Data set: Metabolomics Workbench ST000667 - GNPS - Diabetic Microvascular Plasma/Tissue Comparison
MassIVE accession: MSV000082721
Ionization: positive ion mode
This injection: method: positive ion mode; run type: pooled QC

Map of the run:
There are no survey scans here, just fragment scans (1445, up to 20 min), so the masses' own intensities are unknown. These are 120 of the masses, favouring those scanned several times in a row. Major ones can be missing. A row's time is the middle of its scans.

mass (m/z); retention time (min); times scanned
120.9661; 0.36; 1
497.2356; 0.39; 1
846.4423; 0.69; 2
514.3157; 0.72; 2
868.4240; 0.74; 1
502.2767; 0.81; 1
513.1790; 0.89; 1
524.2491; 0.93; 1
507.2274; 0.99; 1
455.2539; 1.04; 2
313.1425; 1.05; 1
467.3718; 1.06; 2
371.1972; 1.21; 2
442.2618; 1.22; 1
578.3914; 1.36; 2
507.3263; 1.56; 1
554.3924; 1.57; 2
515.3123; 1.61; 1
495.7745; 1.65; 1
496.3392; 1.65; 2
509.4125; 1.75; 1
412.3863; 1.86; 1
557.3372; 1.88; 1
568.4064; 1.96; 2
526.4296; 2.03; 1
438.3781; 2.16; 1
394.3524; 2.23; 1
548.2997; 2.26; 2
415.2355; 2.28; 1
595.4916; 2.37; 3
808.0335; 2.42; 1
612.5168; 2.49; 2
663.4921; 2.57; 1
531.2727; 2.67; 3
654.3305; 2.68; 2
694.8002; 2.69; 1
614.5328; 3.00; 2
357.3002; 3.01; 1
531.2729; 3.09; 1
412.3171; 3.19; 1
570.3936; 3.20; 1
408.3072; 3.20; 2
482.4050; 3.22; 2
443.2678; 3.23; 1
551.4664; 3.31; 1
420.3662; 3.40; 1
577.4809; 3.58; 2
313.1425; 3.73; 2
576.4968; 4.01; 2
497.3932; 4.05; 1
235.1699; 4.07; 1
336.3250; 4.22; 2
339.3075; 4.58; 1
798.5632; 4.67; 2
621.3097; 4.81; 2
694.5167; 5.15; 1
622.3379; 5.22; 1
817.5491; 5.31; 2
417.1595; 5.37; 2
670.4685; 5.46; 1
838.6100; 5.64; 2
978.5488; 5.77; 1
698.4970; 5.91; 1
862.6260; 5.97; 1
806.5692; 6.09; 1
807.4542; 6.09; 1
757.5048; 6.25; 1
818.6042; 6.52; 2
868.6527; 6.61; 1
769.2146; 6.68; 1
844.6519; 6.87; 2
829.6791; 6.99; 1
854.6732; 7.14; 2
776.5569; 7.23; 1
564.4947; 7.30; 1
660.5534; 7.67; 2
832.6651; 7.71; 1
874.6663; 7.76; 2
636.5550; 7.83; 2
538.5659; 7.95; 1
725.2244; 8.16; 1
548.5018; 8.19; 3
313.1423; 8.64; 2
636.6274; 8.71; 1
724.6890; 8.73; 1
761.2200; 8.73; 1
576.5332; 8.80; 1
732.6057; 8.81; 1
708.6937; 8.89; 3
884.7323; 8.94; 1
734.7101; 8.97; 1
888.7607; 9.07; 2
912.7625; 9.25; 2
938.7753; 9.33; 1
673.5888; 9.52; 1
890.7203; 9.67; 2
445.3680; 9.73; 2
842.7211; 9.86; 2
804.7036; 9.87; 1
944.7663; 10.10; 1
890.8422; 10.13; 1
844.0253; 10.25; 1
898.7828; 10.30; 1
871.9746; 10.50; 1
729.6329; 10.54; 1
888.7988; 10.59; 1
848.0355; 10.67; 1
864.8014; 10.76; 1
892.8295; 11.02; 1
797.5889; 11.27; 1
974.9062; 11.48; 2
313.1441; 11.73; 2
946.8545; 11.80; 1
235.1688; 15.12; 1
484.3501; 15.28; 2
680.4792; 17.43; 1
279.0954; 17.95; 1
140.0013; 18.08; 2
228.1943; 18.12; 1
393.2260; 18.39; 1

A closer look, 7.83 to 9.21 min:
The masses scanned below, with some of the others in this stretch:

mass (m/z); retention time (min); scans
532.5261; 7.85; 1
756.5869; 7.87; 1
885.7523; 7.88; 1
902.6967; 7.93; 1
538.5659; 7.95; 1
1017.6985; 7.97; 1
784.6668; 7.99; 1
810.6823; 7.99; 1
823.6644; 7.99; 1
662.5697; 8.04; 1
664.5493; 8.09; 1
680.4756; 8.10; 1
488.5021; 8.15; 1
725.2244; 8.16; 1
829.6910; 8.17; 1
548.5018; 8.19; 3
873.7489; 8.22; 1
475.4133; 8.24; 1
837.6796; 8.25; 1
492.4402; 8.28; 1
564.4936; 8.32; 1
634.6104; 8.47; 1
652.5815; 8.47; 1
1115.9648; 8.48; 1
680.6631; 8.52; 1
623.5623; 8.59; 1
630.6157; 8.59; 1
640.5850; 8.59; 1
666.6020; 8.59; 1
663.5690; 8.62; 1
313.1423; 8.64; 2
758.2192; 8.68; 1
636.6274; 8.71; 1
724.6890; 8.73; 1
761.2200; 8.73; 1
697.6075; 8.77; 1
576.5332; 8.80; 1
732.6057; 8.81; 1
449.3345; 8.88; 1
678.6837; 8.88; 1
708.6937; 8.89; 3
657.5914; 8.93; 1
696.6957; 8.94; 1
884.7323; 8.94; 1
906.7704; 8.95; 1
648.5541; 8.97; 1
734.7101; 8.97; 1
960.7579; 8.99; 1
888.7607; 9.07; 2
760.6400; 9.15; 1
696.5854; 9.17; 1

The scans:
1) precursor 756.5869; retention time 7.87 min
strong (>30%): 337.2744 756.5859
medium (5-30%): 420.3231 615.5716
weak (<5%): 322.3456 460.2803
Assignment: Mass differences fit C2H8NO4P to 615.5716. Formula candidates: C41H84NNaO7P+, score 0.58. If right, neutral C41H84NO7P, [M+Na]+. If C41H84NNaO7P+: fragment formulas: 615.5716 C39H76NaO3+, 460.2803 C21H44NNaO6P+, 337.2744 C21H37O3+. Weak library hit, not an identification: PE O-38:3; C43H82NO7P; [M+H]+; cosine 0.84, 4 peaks.

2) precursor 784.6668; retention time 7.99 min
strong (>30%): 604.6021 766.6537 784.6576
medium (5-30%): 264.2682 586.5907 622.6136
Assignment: Best formula C46H89NO8 as [M+H]+; not identified further.
Fragment ions:
766.6537 C46H88NO7+ loss of H2O
622.6136 C40H80NO3+
604.6021 C40H78NO2+
586.5907 C40H76NO+
264.2682 C18H34N+

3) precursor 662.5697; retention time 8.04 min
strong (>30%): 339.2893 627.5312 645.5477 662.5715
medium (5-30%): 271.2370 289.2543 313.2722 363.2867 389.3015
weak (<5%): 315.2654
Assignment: Tentative composition C41H76NO5+. Another ion of the same compound would help confirm this. (p = 0.51).
Fragment ions:
662.5715 C41H76NO5+ (precursor)
645.5477 C41H73O5+ loss of NH3
339.2893 C21H39O3+
289.2543 C20H33O+

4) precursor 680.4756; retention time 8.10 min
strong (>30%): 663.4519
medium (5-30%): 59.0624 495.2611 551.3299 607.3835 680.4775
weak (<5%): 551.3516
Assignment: C35H68N3NaO6P+ fits the precursor's mass; [M+Na]+ of C35H68N3O6P. Structure not assigned.
Fragment ions:
680.4775 C35H68N3NaO6P+ (precursor)
663.4519 C35H65N2NaO6P+ loss of NH3
607.3835 C31H57N2NaO6P+ loss of C4H11N
495.2611 C23H41N2NaO6P+

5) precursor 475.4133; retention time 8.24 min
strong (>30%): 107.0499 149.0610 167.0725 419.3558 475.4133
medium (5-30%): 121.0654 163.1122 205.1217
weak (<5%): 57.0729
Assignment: Composition C31H55O3+; not identified further. Another ion of the same compound would help confirm this. (p = 0.96).
Fragment ions:
475.4133 C31H55O3+ (precursor)
163.1122 C11H15O+
149.0610 C9H9O2+
121.0654 C8H9O+
107.0499 C7H7O+

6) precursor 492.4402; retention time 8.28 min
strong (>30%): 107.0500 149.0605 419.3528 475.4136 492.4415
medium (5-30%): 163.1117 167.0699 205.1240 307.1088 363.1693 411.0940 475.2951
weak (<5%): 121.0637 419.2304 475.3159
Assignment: Tentatively octadecyl 3-(3-tert-butyl-4-hydroxyphenyl)propanoate, CCCCCCCCCCCCCCCCCCOC(=O)CCc1ccc(O)c(C(C)(C)C)c1 or a related isomer (C31H54O3, [M+NH4]+). (p = 0.52).
Fragment ions:
492.4415 C31H58NO3+ (precursor)
475.4136 C31H55O3+ loss of NH3
419.3528 C27H47O3+ loss of C4H11N
205.1240 C13H17O2+
167.0699 C9H11O3+
163.1117 C11H15O+
149.0605 C9H9O2+
107.0500 C7H7O+
Candidates for C31H54O3 [M+NH4]+, with the chance of each:
octadecyl 3-(3-tert-butyl-4-hydroxyphenyl)propanoate, CCCCCCCCCCCCCCCCCCOC(=O)CCc1ccc(O)c(C(C)(C)C)c1, p=0.48
tetradecyl 3-(3,5-ditert-butyl-4-hydroxyphenyl)propanoate, CCCCCCCCCCCCCCOC(=O)CCc1cc(C(C)(C)C)c(O)c(C(C)(C)C)c1, p=0.10
octadecan-2-yl 3-(3-tert-butyl-4-hydroxyphenyl)propanoate, CCCCCCCCCCCCCCCCC(C)OC(=O)CCc1ccc(O)c(C(C)(C)C)c1, p=0.07
octadecyl 3-(2-tert-butyl-4-hydroxyphenyl)propanoate, CCCCCCCCCCCCCCCCCCOC(=O)CCc1ccc(O)cc1C(C)(C)C, p=0.05
something else, p=0.30

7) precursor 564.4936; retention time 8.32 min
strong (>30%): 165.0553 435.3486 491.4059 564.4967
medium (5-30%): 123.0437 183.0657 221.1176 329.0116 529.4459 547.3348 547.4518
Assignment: C35H66NO4+; most likely C35H62O4 as [M+NH4]+. No structure assigned. This scan alone may not settle the call. (p = 0.74).
Fragment ions:
564.4967 C35H66NO4+ (precursor)
435.3486 C27H47O4+
221.1176 C13H17O3+
183.0657 C9H11O4+
165.0553 C9H9O3+
123.0437 C7H7O2+
Candidates for C35H62O4 [M+NH4]+, with the chance of each:
CCCCCCCCCCCCCCCCCCOC(=O)CCc1cc(C(C)(C)C)c(O)c(C(C)(C)C)c1O (in silico), p=0.12
CCCCCCCCCCCCCCCCCCOC(=O)CCc1c(O)cc(C(C)(C)C)c(O)c1C(C)(C)C, p=0.05
CCCCCCCCCCCCCCCCCCOC(=O)CCc1cc(C(C)(C)C)c(OO)c(C(C)(C)C)c1, p=0.03
something else, p=0.80

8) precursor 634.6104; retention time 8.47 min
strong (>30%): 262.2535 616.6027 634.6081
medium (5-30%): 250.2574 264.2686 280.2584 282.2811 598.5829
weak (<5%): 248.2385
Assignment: C41H80NO3+; most likely C41H79NO3 as [M+H]+. No structure assigned. (p = 0.99).
Fragment ions:
634.6081 C41H80NO3+ (precursor)
616.6027 C41H78NO2+ loss of H2O
282.2811 C18H36NO+
264.2686 C18H34N+
262.2535 C18H32N+
248.2385 C17H30N+

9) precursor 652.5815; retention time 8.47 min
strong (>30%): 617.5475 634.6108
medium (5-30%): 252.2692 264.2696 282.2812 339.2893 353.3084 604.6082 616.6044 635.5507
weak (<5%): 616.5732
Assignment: Composition C40H78NO5+; not identified further.

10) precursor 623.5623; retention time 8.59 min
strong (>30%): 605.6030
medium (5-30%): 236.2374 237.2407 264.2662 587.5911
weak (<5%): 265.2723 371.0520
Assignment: Composition C39H75O5+; not identified further. Some main peaks are unassigned, so the spectrum may be mixed.

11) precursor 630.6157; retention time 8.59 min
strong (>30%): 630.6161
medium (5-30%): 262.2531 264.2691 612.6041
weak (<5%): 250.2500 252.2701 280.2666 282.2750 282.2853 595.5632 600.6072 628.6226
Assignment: Cer 42:2;O2, C42H81NO3, [M+H-H2O]+; ceramide by its class-specific fragments.
Fragment ions:
630.6161 C42H80NO2+ (precursor)
600.6072 C41H78NO+ loss of CH2O
264.2691 C18H34N+
262.2531 C18H32N+
252.2701 C17H34N+

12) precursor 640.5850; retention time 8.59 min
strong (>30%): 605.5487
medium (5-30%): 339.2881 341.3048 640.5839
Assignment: Composition C39H78NO5+; not identified further. Another ion of the same compound would help confirm this.

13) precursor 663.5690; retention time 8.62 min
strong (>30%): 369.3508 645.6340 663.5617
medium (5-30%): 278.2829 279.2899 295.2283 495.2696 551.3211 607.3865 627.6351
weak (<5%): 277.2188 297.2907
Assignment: Composition C45H75O3+; not identified further. This scan alone may not settle the call. Some main peaks are unassigned, so the spectrum may be mixed.

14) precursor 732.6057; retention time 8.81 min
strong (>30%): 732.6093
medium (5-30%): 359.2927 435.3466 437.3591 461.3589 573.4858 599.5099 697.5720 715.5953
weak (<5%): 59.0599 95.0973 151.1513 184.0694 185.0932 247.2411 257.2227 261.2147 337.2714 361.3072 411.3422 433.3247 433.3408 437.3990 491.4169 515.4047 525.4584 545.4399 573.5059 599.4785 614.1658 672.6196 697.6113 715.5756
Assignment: Mass differences fit H2O + NH3 to 697.5720. Small ions: 59.0599 C2H7N2+.

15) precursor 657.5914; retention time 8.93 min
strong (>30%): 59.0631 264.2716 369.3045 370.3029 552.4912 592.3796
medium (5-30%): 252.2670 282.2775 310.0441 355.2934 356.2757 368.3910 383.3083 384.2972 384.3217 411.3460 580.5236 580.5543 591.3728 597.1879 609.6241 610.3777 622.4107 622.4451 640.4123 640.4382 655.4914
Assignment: Tentative composition C42H77N2O3+.

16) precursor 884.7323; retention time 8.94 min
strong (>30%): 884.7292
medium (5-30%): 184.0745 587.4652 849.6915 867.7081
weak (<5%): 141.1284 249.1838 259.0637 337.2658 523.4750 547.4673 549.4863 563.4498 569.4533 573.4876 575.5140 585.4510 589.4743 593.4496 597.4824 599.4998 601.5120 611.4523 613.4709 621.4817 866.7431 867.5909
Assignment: Mass differences fit NH3 to 867.7081. Small ions: 141.1284 C9H17O+.

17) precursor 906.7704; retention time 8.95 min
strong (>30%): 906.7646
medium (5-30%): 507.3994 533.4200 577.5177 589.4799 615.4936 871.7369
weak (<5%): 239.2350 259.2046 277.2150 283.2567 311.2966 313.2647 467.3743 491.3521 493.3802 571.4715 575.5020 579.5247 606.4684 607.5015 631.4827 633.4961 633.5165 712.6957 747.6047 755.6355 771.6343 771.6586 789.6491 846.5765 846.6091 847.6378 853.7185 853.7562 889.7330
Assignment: [M+NH4]+ of C55H100O8. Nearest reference: TG 52:3;O2; the fit is partial.
Fragment ions:
871.7369 C55H99O7+ loss of H2O + NH3
577.5177 C37H69O4+
533.4200 C33H57O5+
493.3802 C29H51NO5+•
491.3521 C33H47O3+

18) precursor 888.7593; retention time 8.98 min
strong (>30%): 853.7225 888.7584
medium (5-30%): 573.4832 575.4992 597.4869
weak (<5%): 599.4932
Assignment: Tentative composition C55H102NO7+. This scan alone may not settle the call.

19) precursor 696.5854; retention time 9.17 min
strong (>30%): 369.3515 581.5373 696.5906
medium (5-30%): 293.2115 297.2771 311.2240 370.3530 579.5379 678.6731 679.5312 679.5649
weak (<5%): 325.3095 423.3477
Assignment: Composition C45H78NO4+; not identified further. (p = 0.96). Likely class: Steroids and steroid derivatives.
Fragment ions:
696.5906 C45H78NO4+ (precursor)
679.5649 C45H75O4+ loss of NH3
579.5379 C37H71O4+
423.3477 C26H47O4+
369.3515 C27H45+
325.3095 C21H41O2+
311.2240 C18H31O4+
293.2115 C18H29O3+

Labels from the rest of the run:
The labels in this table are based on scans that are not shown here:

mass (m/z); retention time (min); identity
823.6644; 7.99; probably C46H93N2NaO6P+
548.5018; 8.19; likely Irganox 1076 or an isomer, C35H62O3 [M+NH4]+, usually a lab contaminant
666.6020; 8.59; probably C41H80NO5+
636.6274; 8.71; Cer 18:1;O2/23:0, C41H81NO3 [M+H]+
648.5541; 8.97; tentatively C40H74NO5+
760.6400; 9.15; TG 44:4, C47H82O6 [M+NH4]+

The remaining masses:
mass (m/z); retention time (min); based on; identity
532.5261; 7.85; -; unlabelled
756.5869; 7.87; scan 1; unlabelled
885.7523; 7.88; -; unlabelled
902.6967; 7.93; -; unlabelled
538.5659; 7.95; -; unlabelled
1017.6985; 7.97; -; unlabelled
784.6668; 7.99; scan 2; probably C46H89NO8 [M+H]+
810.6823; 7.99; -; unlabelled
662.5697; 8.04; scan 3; tentatively C41H76NO5+
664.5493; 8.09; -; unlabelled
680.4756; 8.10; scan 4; probably C35H68N3O6P [M+Na]+
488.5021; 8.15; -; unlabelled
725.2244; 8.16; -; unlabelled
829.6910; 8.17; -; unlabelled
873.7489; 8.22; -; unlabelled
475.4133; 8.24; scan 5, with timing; probably [M+H]+ of the molecule that gives 492.4402 (C31H54O3), usually a lab contaminant
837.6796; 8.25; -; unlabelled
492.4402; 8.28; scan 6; tentatively octadecyl 3-(3-tert-butyl-4-hydroxyphenyl)propanoate or an isomer, C31H54O3 [M+NH4]+, usually a lab contaminant
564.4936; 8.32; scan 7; probably C35H62O4 [M+NH4]+
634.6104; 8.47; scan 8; probably C41H79NO3 [M+H]+
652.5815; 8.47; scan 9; probably C40H78NO5+
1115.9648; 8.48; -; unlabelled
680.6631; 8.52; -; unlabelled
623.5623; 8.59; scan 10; probably C39H75O5+ (the spectrum may be mixed)
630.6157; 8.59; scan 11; Cer 42:2;O2, C42H81NO3 [M+H-H2O]+
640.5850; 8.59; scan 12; probably C39H78NO5+
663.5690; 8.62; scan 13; probably C45H75O3+ (the spectrum may be mixed)
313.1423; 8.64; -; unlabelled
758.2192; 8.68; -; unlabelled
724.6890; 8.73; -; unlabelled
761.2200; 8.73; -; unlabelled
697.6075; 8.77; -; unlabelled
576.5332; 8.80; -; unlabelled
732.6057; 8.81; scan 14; unlabelled
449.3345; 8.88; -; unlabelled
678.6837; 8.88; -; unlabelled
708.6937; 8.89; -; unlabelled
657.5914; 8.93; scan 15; tentatively C42H77N2O3+
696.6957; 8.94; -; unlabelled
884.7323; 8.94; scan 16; unlabelled
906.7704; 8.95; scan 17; tentatively TG 52:3;O2 or an isomer, C55H100O8 [M+NH4]+
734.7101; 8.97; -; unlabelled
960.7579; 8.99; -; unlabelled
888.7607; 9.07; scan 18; tentatively C55H102NO7+
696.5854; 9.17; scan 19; C45H78NO4+

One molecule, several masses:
- At 8.28 min, 2 masses probably come from one molecule, tentatively octadecyl 3-(3-tert-butyl-4-hydroxyphenyl)propanoate or an isomer (C31H54O3), usually a lab contaminant: 492.4402 [M+NH4]+ and 475.4133 [M+H]+.